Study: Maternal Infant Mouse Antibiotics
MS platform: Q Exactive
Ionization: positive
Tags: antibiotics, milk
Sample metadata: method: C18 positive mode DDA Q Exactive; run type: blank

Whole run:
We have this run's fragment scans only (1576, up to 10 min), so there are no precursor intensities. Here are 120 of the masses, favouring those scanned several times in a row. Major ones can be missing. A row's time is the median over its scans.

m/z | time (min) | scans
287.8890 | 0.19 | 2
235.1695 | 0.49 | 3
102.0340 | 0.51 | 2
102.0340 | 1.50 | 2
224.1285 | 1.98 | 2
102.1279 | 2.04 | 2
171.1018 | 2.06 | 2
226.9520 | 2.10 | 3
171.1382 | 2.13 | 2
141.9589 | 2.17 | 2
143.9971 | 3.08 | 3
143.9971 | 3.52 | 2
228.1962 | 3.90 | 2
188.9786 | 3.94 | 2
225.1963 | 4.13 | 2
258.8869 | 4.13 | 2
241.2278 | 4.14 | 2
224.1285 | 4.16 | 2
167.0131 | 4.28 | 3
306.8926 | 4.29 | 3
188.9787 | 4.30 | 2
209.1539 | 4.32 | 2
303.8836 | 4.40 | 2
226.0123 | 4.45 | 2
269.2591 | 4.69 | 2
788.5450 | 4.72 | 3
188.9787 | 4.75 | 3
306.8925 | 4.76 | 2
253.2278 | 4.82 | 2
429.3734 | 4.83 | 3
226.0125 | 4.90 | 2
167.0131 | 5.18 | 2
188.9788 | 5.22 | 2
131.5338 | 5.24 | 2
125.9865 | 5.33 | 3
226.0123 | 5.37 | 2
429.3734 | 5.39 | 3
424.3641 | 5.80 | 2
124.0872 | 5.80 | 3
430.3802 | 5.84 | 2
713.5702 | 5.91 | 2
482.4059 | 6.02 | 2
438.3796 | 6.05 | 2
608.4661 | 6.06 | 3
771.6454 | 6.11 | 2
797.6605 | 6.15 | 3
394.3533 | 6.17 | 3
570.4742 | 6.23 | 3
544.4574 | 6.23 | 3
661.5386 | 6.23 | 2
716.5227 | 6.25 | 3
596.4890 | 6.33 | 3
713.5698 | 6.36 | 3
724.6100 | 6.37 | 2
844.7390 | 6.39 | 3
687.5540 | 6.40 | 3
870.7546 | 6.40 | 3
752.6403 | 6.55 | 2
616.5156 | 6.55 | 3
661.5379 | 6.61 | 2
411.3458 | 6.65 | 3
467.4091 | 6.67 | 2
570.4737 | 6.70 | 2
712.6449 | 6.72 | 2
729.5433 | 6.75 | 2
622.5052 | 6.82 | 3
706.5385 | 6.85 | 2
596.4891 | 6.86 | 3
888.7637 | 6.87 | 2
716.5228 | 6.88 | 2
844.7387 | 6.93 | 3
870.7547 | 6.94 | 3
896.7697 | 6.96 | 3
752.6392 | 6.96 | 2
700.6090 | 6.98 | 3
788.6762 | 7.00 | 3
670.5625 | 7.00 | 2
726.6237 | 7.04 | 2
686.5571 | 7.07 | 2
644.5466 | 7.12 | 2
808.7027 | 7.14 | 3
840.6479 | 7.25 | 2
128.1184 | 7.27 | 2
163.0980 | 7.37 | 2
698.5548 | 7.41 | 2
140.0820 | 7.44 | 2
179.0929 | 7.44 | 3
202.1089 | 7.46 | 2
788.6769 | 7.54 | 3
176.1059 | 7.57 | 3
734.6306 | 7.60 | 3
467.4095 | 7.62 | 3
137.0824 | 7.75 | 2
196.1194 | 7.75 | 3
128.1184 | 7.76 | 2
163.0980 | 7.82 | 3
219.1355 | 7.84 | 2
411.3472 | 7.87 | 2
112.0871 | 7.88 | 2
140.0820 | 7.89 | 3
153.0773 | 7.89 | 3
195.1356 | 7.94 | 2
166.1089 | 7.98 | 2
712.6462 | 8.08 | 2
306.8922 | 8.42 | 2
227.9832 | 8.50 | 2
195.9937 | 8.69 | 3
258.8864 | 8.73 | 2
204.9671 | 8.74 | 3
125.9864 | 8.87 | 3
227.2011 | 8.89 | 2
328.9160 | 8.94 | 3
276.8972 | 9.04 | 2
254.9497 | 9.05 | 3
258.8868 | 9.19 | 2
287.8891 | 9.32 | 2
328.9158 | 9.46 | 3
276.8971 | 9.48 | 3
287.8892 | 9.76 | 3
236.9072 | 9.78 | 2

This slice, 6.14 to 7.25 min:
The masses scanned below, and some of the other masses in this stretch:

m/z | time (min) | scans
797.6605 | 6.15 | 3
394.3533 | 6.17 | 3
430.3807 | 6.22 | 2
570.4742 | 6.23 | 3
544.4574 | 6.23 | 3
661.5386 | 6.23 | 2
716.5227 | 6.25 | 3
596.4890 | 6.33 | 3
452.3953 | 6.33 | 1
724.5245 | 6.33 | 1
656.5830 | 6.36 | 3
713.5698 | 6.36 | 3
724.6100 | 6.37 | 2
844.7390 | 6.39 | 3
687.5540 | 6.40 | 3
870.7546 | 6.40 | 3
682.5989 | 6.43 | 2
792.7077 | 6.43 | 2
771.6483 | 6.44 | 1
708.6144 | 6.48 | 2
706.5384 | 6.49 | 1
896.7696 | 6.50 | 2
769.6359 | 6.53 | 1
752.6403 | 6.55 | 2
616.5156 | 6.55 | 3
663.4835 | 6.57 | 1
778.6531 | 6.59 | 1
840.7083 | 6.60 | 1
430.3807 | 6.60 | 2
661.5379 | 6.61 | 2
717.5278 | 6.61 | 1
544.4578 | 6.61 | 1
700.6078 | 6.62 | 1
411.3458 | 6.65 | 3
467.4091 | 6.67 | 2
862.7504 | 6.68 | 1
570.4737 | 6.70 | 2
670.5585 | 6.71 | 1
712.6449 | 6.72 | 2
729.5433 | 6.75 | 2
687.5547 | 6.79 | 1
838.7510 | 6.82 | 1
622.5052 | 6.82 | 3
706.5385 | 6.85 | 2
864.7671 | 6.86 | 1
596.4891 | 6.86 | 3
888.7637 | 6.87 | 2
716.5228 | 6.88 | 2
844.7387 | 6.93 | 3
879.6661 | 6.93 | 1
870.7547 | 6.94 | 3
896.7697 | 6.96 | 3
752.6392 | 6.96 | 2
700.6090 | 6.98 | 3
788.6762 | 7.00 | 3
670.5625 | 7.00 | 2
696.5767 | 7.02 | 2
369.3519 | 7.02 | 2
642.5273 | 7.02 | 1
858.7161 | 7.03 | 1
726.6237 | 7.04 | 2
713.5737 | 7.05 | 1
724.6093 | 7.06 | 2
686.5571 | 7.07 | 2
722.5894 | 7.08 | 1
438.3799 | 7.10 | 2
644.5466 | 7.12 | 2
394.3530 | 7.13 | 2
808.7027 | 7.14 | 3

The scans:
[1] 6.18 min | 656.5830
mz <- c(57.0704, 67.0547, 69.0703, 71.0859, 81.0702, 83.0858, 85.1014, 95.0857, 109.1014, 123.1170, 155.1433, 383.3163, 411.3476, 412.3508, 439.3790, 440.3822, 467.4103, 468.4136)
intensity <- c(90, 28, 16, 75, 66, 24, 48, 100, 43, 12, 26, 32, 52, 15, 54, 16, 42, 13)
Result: Level 3: TG 36:0 | C39H74O6 | [M+NH4]+.
Fragment ions:
  57.0704 C4H9+
  67.0547 C5H7+
  69.0703 C5H9+
  71.0859 C5H11+
  81.0702 C6H9+
  83.0858 C6H11+
  85.1014 C6H13+
  95.0857 C7H11+
  109.1014 C8H13+
  123.1170 C9H15+
  155.1433 C10H19O+
  383.3163 C23H43O4+
  411.3476 C25H47O4+
  439.3790 C27H51O4+
  467.4103 C29H55O4+

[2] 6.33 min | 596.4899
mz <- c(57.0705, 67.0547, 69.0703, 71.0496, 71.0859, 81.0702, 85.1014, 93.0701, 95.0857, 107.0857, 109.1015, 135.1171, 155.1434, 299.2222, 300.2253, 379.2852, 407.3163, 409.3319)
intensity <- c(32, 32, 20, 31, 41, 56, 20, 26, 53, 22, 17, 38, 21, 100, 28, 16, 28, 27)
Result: Level 3: TG 32:2 | C35H62O6 | [M+NH4]+.
Fragment ions:
  57.0705 C4H9+
  67.0547 C5H7+
  69.0703 C5H9+
  71.0496 C4H7O+
  71.0859 C5H11+
  81.0702 C6H9+
  85.1014 C6H13+
  93.0701 C7H9+
  95.0857 C7H11+
  107.0857 C8H11+
  109.1015 C8H13+
  135.1171 C10H15+
  155.1434 C10H19O+
  299.2222 C17H31O4+
  379.2852 C23H39O4+
  407.3163 C25H43O4+
  409.3319 C25H45O4+

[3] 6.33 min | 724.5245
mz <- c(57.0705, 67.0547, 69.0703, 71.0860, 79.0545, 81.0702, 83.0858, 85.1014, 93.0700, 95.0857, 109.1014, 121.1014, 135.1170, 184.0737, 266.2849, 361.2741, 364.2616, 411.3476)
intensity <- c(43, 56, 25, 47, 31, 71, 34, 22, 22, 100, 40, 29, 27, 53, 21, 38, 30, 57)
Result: Small ions: 135.1170 C10H15+, 121.1014 C9H13+, 109.1014 C8H13+, 95.0857 C7H11+, 93.0700 C7H9+, 85.1014 C6H13+, 83.0858 C6H11+, 81.0702 C6H9+, 79.0545 C6H7+, 71.0860 C5H11+, 69.0703 C5H9+, 67.0547 C5H7+, 57.0705 C4H9+.

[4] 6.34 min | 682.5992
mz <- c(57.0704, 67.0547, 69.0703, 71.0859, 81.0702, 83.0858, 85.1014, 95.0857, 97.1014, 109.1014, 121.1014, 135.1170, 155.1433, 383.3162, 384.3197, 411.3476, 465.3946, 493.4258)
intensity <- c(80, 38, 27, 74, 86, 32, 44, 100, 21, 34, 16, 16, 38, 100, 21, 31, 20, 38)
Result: triacylglycerol; TG 38:1; C41H76O6; [M+NH4]+.
Fragment ions:
  57.0704 C4H9+
  67.0547 C5H7+
  69.0703 C5H9+
  71.0859 C5H11+
  81.0702 C6H9+
  83.0858 C6H11+
  85.1014 C6H13+
  95.0857 C7H11+
  97.1014 C7H13+
  109.1014 C8H13+
  121.1014 C9H13+
  135.1170 C10H15+
  155.1433 C10H19O+
  383.3162 C23H43O4+
  411.3476 C25H47O4+
  465.3946 C29H53O4+
  493.4258 C31H57O4+

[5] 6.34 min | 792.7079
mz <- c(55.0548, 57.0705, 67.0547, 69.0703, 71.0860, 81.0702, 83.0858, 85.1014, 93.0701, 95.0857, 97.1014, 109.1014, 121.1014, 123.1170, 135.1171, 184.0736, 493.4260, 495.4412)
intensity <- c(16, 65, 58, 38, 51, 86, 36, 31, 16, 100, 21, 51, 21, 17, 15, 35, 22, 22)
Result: [M+NH4]+ of TG 46:2, C49H90O6 (rule-based lipid annotation).
Fragment ions:
  55.0548 C4H7+
  57.0705 C4H9+
  67.0547 C5H7+
  69.0703 C5H9+
  71.0860 C5H11+
  81.0702 C6H9+
  83.0858 C6H11+
  85.1014 C6H13+
  93.0701 C7H9+
  95.0857 C7H11+
  97.1014 C7H13+
  109.1014 C8H13+
  121.1014 C9H13+
  123.1170 C9H15+
  135.1171 C10H15+
  493.4260 C31H57O4+
  495.4412 C31H59O4+

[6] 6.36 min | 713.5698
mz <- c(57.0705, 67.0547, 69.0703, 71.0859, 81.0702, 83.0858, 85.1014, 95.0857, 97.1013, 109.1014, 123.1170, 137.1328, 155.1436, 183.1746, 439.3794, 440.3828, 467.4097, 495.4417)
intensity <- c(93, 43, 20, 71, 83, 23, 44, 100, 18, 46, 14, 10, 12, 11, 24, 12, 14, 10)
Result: Ion formula probably C43H78NaO6+.
Fragment ions:
  57.0705 C4H9+
  67.0547 C5H7+
  69.0703 C5H9+
  71.0859 C5H11+
  81.0702 C6H9+
  83.0858 C6H11+
  85.1014 C6H13+
  95.0857 C7H11+
  97.1013 C7H13+
  109.1014 C8H13+
  123.1170 C9H15+
  137.1328 C10H17+
  155.1436 C10H19O+
  183.1746 C12H23O+
  439.3794 C27H51O4+
  495.4417 C31H59O4+

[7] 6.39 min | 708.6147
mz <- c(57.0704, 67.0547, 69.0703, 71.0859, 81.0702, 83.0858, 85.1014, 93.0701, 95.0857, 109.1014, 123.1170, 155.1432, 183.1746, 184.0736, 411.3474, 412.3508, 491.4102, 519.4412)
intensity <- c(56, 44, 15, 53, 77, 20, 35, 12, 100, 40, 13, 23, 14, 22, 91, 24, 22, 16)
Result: [M+NH4]+ of TG 40:2, C43H78O6 (rule-based lipid annotation). Only the total of carbons and double bonds is known.
Fragment ions:
  57.0704 C4H9+
  67.0547 C5H7+
  69.0703 C5H9+
  71.0859 C5H11+
  81.0702 C6H9+
  83.0858 C6H11+
  85.1014 C6H13+
  93.0701 C7H9+
  95.0857 C7H11+
  109.1014 C8H13+
  123.1170 C9H15+
  155.1432 C10H19O+
  183.1746 C12H23O+
  411.3474 C25H47O4+
  491.4102 C31H55O4+
  519.4412 C33H59O4+

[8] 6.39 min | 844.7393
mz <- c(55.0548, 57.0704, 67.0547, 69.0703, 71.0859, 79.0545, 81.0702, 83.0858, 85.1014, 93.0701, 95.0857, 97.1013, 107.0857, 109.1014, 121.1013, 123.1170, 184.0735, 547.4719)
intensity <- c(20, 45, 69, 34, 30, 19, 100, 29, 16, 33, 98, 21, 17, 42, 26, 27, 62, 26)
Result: Precursor ion composition C53H98NO6+; no structure assigned.
Fragment ions:
  55.0548 C4H7+
  57.0704 C4H9+
  67.0547 C5H7+
  69.0703 C5H9+
  71.0859 C5H11+
  79.0545 C6H7+
  81.0702 C6H9+
  83.0858 C6H11+
  85.1014 C6H13+
  93.0701 C7H9+
  95.0857 C7H11+
  97.1013 C7H13+
  107.0857 C8H11+
  109.1014 C8H13+
  121.1013 C9H13+
  123.1170 C9H15+
  547.4719 C35H63O4+

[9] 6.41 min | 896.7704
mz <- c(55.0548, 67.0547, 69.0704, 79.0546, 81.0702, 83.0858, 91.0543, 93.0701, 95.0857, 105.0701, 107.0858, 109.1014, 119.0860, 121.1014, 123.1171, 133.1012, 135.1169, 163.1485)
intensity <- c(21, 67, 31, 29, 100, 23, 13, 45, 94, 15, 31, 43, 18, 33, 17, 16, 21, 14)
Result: Ion formula probably C57H102NO6+.
Fragment ions:
  55.0548 C4H7+
  67.0547 C5H7+
  69.0704 C5H9+
  79.0546 C6H7+
  81.0702 C6H9+
  83.0858 C6H11+
  91.0543 C7H7+
  93.0701 C7H9+
  95.0857 C7H11+
  105.0701 C8H9+
  107.0858 C8H11+
  109.1014 C8H13+
  119.0860 C9H11+
  121.1014 C9H13+
  123.1171 C9H15+
  133.1012 C10H13+
  135.1169 C10H15+
  163.1485 C12H19+

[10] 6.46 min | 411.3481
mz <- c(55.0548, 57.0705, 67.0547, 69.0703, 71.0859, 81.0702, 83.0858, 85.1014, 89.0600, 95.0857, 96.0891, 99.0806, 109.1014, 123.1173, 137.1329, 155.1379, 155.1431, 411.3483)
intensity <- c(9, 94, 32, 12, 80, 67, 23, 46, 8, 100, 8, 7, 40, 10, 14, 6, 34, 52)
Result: Ion formula C25H47O4+; adduct and structure open. Estimated probability 1.00. Likely class: Glycerolipids.
Fragment ions:
  55.0548 C4H7+
  57.0705 C4H9+
  67.0547 C5H7+
  69.0703 C5H9+
  71.0859 C5H11+
  81.0702 C6H9+
  83.0858 C6H11+
  85.1014 C6H13+
  95.0857 C7H11+
  99.0806 C6H11O+
  109.1014 C8H13+
  123.1173 C9H15+
  137.1329 C10H17+
  155.1431 C10H19O+
  411.3483 C25H47O4+ precursor

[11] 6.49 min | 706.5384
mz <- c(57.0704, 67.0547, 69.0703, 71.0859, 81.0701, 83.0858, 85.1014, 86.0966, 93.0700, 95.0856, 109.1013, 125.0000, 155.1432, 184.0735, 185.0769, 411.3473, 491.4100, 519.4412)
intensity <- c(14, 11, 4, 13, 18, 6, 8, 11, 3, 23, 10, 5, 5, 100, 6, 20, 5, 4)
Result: [M+H]+ of PC 30:0, C38H76NO8P (rule-based lipid annotation).
Fragment ions:
  57.0704 C4H9+
  67.0547 C5H7+
  71.0859 C5H11+
  81.0701 C6H9+
  83.0858 C6H11+
  85.1014 C6H13+
  86.0966 C5H12N+
  95.0856 C7H11+
  109.1013 C8H13+
  125.0000 C2H6O4P+
  155.1432 C10H19O+
  184.0735 C5H15NO4P+
  411.3473 C25H47O4+

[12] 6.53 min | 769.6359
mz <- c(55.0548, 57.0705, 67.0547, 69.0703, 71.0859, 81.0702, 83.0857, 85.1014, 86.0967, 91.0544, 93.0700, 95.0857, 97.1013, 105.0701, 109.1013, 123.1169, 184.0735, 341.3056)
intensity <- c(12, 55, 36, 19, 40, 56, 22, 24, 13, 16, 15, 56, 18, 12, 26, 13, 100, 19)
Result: Small ions: 123.1169 C9H15+, 109.1013 C8H13+, 105.0701 C8H9+, 97.1013 C7H13+, 95.0857 C7H11+, 93.0700 C7H9+, 91.0544 C7H7+, 86.0967 C5H12N+, 85.1014 C6H13+, 83.0857 C6H11+, 81.0702 C6H9+, 71.0859 C5H11+, 69.0703 C5H9+, 67.0547 C5H7+, 57.0705 C4H9+, 55.0548 C4H7+. Commonly read as 91.0544 (benzyl or tropylium), though other structures fit.

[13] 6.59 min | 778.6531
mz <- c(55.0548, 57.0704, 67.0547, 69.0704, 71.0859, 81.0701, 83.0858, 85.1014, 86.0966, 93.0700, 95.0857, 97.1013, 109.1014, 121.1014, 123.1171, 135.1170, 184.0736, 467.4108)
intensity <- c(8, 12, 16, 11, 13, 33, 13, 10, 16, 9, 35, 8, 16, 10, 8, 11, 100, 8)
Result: Small ions: 135.1170 C10H15+, 123.1171 C9H15+, 121.1014 C9H13+, 109.1014 C8H13+, 97.1013 C7H13+, 95.0857 C7H11+, 93.0700 C7H9+, 86.0966 C5H12N+, 85.1014 C6H13+, 83.0858 C6H11+, 81.0701 C6H9+, 71.0859 C5H11+, 69.0704 C5H9+, 67.0547 C5H7+, 57.0704 C4H9+, 55.0548 C4H7+.

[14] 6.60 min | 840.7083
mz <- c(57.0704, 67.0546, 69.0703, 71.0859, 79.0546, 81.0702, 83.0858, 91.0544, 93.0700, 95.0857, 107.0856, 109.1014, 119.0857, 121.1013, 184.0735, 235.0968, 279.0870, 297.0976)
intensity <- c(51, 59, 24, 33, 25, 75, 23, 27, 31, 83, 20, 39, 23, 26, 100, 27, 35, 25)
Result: Small ions: 121.1013 C9H13+, 119.0857 C9H11+, 109.1014 C8H13+, 107.0856 C8H11+, 95.0857 C7H11+, 93.0700 C7H9+, 91.0544 C7H7+, 83.0858 C6H11+, 81.0702 C6H9+, 79.0546 C6H7+, 71.0859 C5H11+, 69.0703 C5H9+, 67.0546 C5H7+, 57.0704 C4H9+. Commonly read as 91.0544 (benzyl or tropylium), though other structures fit.

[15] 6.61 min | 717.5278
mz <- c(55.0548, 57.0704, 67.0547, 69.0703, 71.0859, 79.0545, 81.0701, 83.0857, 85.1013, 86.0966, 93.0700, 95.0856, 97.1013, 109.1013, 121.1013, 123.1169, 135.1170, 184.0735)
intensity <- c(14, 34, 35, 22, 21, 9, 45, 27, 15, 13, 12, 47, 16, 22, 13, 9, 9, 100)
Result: Ion formula C39H75NO8P+; adduct and structure open. Estimated probability 0.98. Likely class: Glycerophospholipids. What was isolated is the M+1 isotope of that ion.

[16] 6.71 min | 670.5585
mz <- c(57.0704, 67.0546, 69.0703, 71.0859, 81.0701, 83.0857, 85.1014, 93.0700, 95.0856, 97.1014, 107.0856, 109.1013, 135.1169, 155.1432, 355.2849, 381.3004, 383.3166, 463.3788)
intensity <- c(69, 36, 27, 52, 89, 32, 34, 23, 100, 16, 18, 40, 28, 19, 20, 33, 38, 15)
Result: Ion formula probably C39H76NO7+.
Fragment ions:
  57.0704 C4H9+
  67.0546 C5H7+
  69.0703 C5H9+
  71.0859 C5H11+
  81.0701 C6H9+
  83.0857 C6H11+
  85.1014 C6H13+
  93.0700 C7H9+
  95.0856 C7H11+
  97.1014 C7H13+
  107.0856 C8H11+
  109.1013 C8H13+
  135.1169 C10H15+
  155.1432 C10H19O+
  355.2849 C21H39O4+
  381.3004 C23H41O4+
  383.3166 C23H43O4+

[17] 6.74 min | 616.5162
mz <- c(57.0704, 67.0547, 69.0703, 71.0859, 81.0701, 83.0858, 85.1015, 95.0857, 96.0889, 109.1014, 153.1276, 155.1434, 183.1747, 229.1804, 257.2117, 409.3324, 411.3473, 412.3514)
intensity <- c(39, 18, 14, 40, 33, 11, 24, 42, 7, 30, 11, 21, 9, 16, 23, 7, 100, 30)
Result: Ion formula probably C35H70NO7+.
Fragment ions:
  57.0704 C4H9+
  67.0547 C5H7+
  69.0703 C5H9+
  71.0859 C5H11+
  81.0701 C6H9+
  83.0858 C6H11+
  85.1015 C6H13+
  95.0857 C7H11+
  109.1014 C8H13+
  153.1276 C10H17O+
  155.1434 C10H19O+
  183.1747 C12H23O+
  229.1804 C13H25O3+
  257.2117 C15H29O3+
  411.3473 C25H47O4+

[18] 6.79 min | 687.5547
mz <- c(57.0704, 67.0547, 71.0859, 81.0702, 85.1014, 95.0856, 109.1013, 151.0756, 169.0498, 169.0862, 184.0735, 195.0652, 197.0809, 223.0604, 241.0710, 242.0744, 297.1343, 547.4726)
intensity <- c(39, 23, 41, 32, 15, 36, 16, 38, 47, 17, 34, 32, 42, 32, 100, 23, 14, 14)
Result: Small ions: 109.1013 C8H13+, 95.0856 C7H11+, 85.1014 C6H13+, 81.0702 C6H9+, 71.0859 C5H11+, 67.0547 C5H7+, 57.0704 C4H9+.

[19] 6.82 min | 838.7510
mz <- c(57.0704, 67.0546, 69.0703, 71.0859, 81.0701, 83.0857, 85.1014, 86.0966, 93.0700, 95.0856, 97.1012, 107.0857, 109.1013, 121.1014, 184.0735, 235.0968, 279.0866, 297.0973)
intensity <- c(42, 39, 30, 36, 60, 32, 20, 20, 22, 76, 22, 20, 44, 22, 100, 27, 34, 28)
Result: Small ions: 121.1014 C9H13+, 109.1013 C8H13+, 107.0857 C8H11+, 97.1012 C7H13+, 95.0856 C7H11+, 93.0700 C7H9+, 86.0966 C5H12N+, 85.1014 C6H13+, 83.0857 C6H11+, 81.0701 C6H9+, 71.0859 C5H11+, 69.0703 C5H9+, 67.0546 C5H7+, 57.0704 C4H9+.

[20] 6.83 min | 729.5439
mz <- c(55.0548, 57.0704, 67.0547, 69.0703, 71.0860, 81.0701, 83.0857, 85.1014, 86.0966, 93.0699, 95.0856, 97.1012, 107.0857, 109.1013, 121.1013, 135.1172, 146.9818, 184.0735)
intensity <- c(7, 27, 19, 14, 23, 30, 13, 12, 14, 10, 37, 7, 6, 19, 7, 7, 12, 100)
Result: Candidate ion formulas, none certain: C43H73N2O7+ 0.15. Small ions: 135.1172 C10H15+, 121.1013 C9H13+, 109.1013 C8H13+, 107.0857 C8H11+, 97.1012 C7H13+, 95.0856 C7H11+, 93.0699 C7H9+, 86.0966 C5H12N+, 85.1014 C6H13+, 83.0857 C6H11+, 81.0701 C6H9+, 71.0860 C5H11+, 69.0703 C5H9+, 67.0547 C5H7+, 57.0704 C4H9+, 55.0548 C4H7+.

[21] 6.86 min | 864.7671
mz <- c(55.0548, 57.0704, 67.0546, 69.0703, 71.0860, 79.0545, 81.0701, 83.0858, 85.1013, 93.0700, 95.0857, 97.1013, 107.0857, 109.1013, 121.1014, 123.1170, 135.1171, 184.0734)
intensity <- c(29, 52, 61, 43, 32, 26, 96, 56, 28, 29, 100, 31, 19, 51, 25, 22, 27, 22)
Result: Ion formula probably C53H102NO7+.
Fragment ions:
  55.0548 C4H7+
  57.0704 C4H9+
  67.0546 C5H7+
  69.0703 C5H9+
  71.0860 C5H11+
  79.0545 C6H7+
  81.0701 C6H9+
  83.0858 C6H11+
  85.1013 C6H13+
  93.0700 C7H9+
  95.0857 C7H11+
  97.1013 C7H13+
  107.0857 C8H11+
  109.1013 C8H13+
  121.1014 C9H13+
  123.1170 C9H15+
  135.1171 C10H15+

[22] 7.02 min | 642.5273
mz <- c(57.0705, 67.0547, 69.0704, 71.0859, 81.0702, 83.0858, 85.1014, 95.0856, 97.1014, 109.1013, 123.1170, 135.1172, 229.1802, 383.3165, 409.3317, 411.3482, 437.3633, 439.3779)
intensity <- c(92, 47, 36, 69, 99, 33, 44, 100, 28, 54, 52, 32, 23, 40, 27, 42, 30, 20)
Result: Ion formula probably C37H72NO7+.
Fragment ions:
  57.0705 C4H9+
  67.0547 C5H7+
  69.0704 C5H9+
  71.0859 C5H11+
  81.0702 C6H9+
  83.0858 C6H11+
  85.1014 C6H13+
  95.0856 C7H11+
  97.1014 C7H13+
  109.1013 C8H13+
  123.1170 C9H15+
  135.1172 C10H15+
  229.1802 C13H25O3+
  383.3165 C23H43O4+
  409.3317 C25H45O4+
  411.3482 C25H47O4+
  437.3633 C27H49O4+
  439.3779 C27H51O4+

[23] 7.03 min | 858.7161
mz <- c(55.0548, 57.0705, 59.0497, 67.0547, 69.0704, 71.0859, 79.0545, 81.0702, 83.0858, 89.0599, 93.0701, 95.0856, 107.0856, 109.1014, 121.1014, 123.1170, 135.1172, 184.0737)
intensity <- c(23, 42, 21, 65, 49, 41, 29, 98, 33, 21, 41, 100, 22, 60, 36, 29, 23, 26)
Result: Ion formula probably C53H96NO7+. Another ion of the same compound would help confirm this. Estimated probability 0.67.
Fragment ions:
  55.0548 C4H7+
  57.0705 C4H9+
  59.0497 C3H7O+
  67.0547 C5H7+
  69.0704 C5H9+
  71.0859 C5H11+
  79.0545 C6H7+
  81.0702 C6H9+
  83.0858 C6H11+
  93.0701 C7H9+
  95.0856 C7H11+
  107.0856 C8H11+
  109.1014 C8H13+
  121.1014 C9H13+
  123.1170 C9H15+
  135.1172 C10H15+

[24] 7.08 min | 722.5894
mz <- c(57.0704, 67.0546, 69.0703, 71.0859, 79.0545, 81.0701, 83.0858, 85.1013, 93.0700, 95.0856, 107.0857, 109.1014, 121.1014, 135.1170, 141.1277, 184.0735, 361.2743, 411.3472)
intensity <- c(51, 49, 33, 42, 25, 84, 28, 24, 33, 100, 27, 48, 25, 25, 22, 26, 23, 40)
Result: Ion formula probably C43H80NO7+. Estimated probability 0.51.
Fragment ions:
  57.0704 C4H9+
  67.0546 C5H7+
  69.0703 C5H9+
  71.0859 C5H11+
  79.0545 C6H7+
  81.0701 C6H9+
  83.0858 C6H11+
  85.1013 C6H13+
  93.0700 C7H9+
  95.0856 C7H11+
  107.0857 C8H11+
  109.1014 C8H13+
  121.1014 C9H13+
  135.1170 C10H15+
  141.1277 C9H17O+
  361.2743 C23H37O3+
  411.3472 C25H47O4+

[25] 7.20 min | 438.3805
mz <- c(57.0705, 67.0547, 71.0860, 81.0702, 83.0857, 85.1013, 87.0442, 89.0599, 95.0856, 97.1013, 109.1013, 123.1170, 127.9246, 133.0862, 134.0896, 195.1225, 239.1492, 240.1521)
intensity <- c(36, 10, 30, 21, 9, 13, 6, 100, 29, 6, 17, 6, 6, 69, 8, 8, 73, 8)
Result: Ion C23H52NO6+, likely [M+NH4]+ of C23H48O6; structure open. Estimated probability 0.85. Likely class: Organooxygen compounds.
Possible structures for C23H48O6 [M+NH4]+ (probability):
  2-[2-[2-[2-(2-tridecoxyethoxy)ethoxy]ethoxy]ethoxy]ethanol, CCCCCCCCCCCCCOCCOCCOCCOCCOCCO, p=0.13
  CCCCCCCCCCCC(C)OCCOCCOCCOCCOCCO (in silico), p=0.08
  CCCCCCCC(CCCCC)OCCOCCOCCOCCOCCO, p=0.03
  other, p=0.76
Fragment ions:
  57.0705 C4H9+
  67.0547 C5H7+
  71.0860 C5H11+
  81.0702 C6H9+
  83.0857 C6H11+
  85.1013 C6H13+
  87.0442 C4H7O2+
  95.0856 C7H11+
  97.1013 C7H13+
  109.1013 C8H13+
  123.1170 C9H15+
  195.1225 C8H19O5+
  239.1492 C10H23O6+

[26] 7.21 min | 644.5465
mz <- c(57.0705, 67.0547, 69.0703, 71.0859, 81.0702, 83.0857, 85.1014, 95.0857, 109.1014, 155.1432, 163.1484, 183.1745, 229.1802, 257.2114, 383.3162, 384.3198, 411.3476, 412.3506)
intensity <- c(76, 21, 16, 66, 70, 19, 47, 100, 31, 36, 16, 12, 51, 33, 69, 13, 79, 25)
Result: Ion formula probably C37H74NO7+.
Fragment ions:
  57.0705 C4H9+
  67.0547 C5H7+
  69.0703 C5H9+
  71.0859 C5H11+
  81.0702 C6H9+
  83.0857 C6H11+
  85.1014 C6H13+
  95.0857 C7H11+
  109.1014 C8H13+
  155.1432 C10H19O+
  163.1484 C12H19+
  183.1745 C12H23O+
  229.1802 C13H25O3+
  257.2114 C15H29O3+
  383.3162 C23H43O4+
  411.3476 C25H47O4+

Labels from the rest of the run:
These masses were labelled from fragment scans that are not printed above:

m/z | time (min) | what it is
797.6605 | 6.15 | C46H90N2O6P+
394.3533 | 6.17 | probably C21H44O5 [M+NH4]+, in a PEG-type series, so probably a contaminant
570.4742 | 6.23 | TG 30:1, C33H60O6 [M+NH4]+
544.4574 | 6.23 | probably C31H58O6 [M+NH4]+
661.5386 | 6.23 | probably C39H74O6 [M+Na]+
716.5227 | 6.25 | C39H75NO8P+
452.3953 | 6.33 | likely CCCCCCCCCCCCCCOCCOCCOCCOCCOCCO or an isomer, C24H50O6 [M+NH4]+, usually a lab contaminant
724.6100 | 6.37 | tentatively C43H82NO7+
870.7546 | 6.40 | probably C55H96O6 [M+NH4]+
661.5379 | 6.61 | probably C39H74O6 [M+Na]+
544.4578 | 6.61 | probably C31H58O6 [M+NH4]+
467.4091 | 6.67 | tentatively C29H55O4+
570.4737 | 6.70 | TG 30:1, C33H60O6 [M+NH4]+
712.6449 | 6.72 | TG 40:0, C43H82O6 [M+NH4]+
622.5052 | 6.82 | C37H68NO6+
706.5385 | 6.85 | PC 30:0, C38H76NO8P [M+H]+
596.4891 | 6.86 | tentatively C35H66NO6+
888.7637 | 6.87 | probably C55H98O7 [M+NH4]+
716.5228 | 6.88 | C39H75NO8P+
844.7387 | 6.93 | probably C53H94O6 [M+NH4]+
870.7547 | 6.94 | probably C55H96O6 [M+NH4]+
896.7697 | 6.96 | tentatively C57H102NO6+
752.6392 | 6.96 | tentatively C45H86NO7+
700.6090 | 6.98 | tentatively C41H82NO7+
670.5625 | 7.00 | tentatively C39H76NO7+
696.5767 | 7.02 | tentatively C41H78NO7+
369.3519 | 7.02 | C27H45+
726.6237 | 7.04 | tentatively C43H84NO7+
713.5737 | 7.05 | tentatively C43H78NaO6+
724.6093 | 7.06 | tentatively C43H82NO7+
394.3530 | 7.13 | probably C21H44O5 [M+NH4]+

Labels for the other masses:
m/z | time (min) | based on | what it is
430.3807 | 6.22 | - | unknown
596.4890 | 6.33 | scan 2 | TG 32:2, C35H62O6 [M+NH4]+
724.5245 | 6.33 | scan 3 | unknown
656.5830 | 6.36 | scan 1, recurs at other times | TG 36:0, C39H74O6 [M+NH4]+ (perhaps background, or a peak's tail)
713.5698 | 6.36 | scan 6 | tentatively C43H78NaO6+
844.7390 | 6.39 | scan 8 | C53H98NO6+
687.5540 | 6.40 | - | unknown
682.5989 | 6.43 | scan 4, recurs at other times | TG 38:1, C41H76O6 [M+NH4]+ (perhaps background, or a peak's tail)
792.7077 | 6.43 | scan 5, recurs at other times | TG 46:2, C49H90O6 [M+NH4]+ (perhaps background, or a peak's tail)
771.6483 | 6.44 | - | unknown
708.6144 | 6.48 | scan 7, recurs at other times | TG 40:2, C43H78O6 [M+NH4]+ (perhaps background, or a peak's tail)
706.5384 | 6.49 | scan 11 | PC 30:0, C38H76NO8P [M+H]+
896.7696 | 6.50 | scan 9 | tentatively C57H102NO6+
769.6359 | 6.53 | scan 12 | unknown
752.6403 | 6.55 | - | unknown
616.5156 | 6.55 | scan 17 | tentatively C35H70NO7+
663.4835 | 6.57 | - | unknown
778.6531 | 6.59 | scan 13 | unknown
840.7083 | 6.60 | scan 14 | unknown
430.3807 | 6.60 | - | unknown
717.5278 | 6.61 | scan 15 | perhaps an isotope peak of C39H75NO8P+
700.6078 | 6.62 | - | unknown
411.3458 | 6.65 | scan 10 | C25H47O4+
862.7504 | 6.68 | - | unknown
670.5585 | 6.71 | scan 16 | tentatively C39H76NO7+
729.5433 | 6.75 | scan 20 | unknown
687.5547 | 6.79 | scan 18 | unknown
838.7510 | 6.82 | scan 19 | unknown
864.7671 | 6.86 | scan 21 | tentatively C53H102NO7+
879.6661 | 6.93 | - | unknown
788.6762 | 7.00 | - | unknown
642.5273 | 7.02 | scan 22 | tentatively C37H72NO7+
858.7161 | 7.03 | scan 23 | tentatively C53H96NO7+
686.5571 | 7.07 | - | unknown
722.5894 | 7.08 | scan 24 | tentatively C43H80NO7+
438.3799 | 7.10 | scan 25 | probably C23H48O6 [M+NH4]+
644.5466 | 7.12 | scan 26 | tentatively C37H74NO7+
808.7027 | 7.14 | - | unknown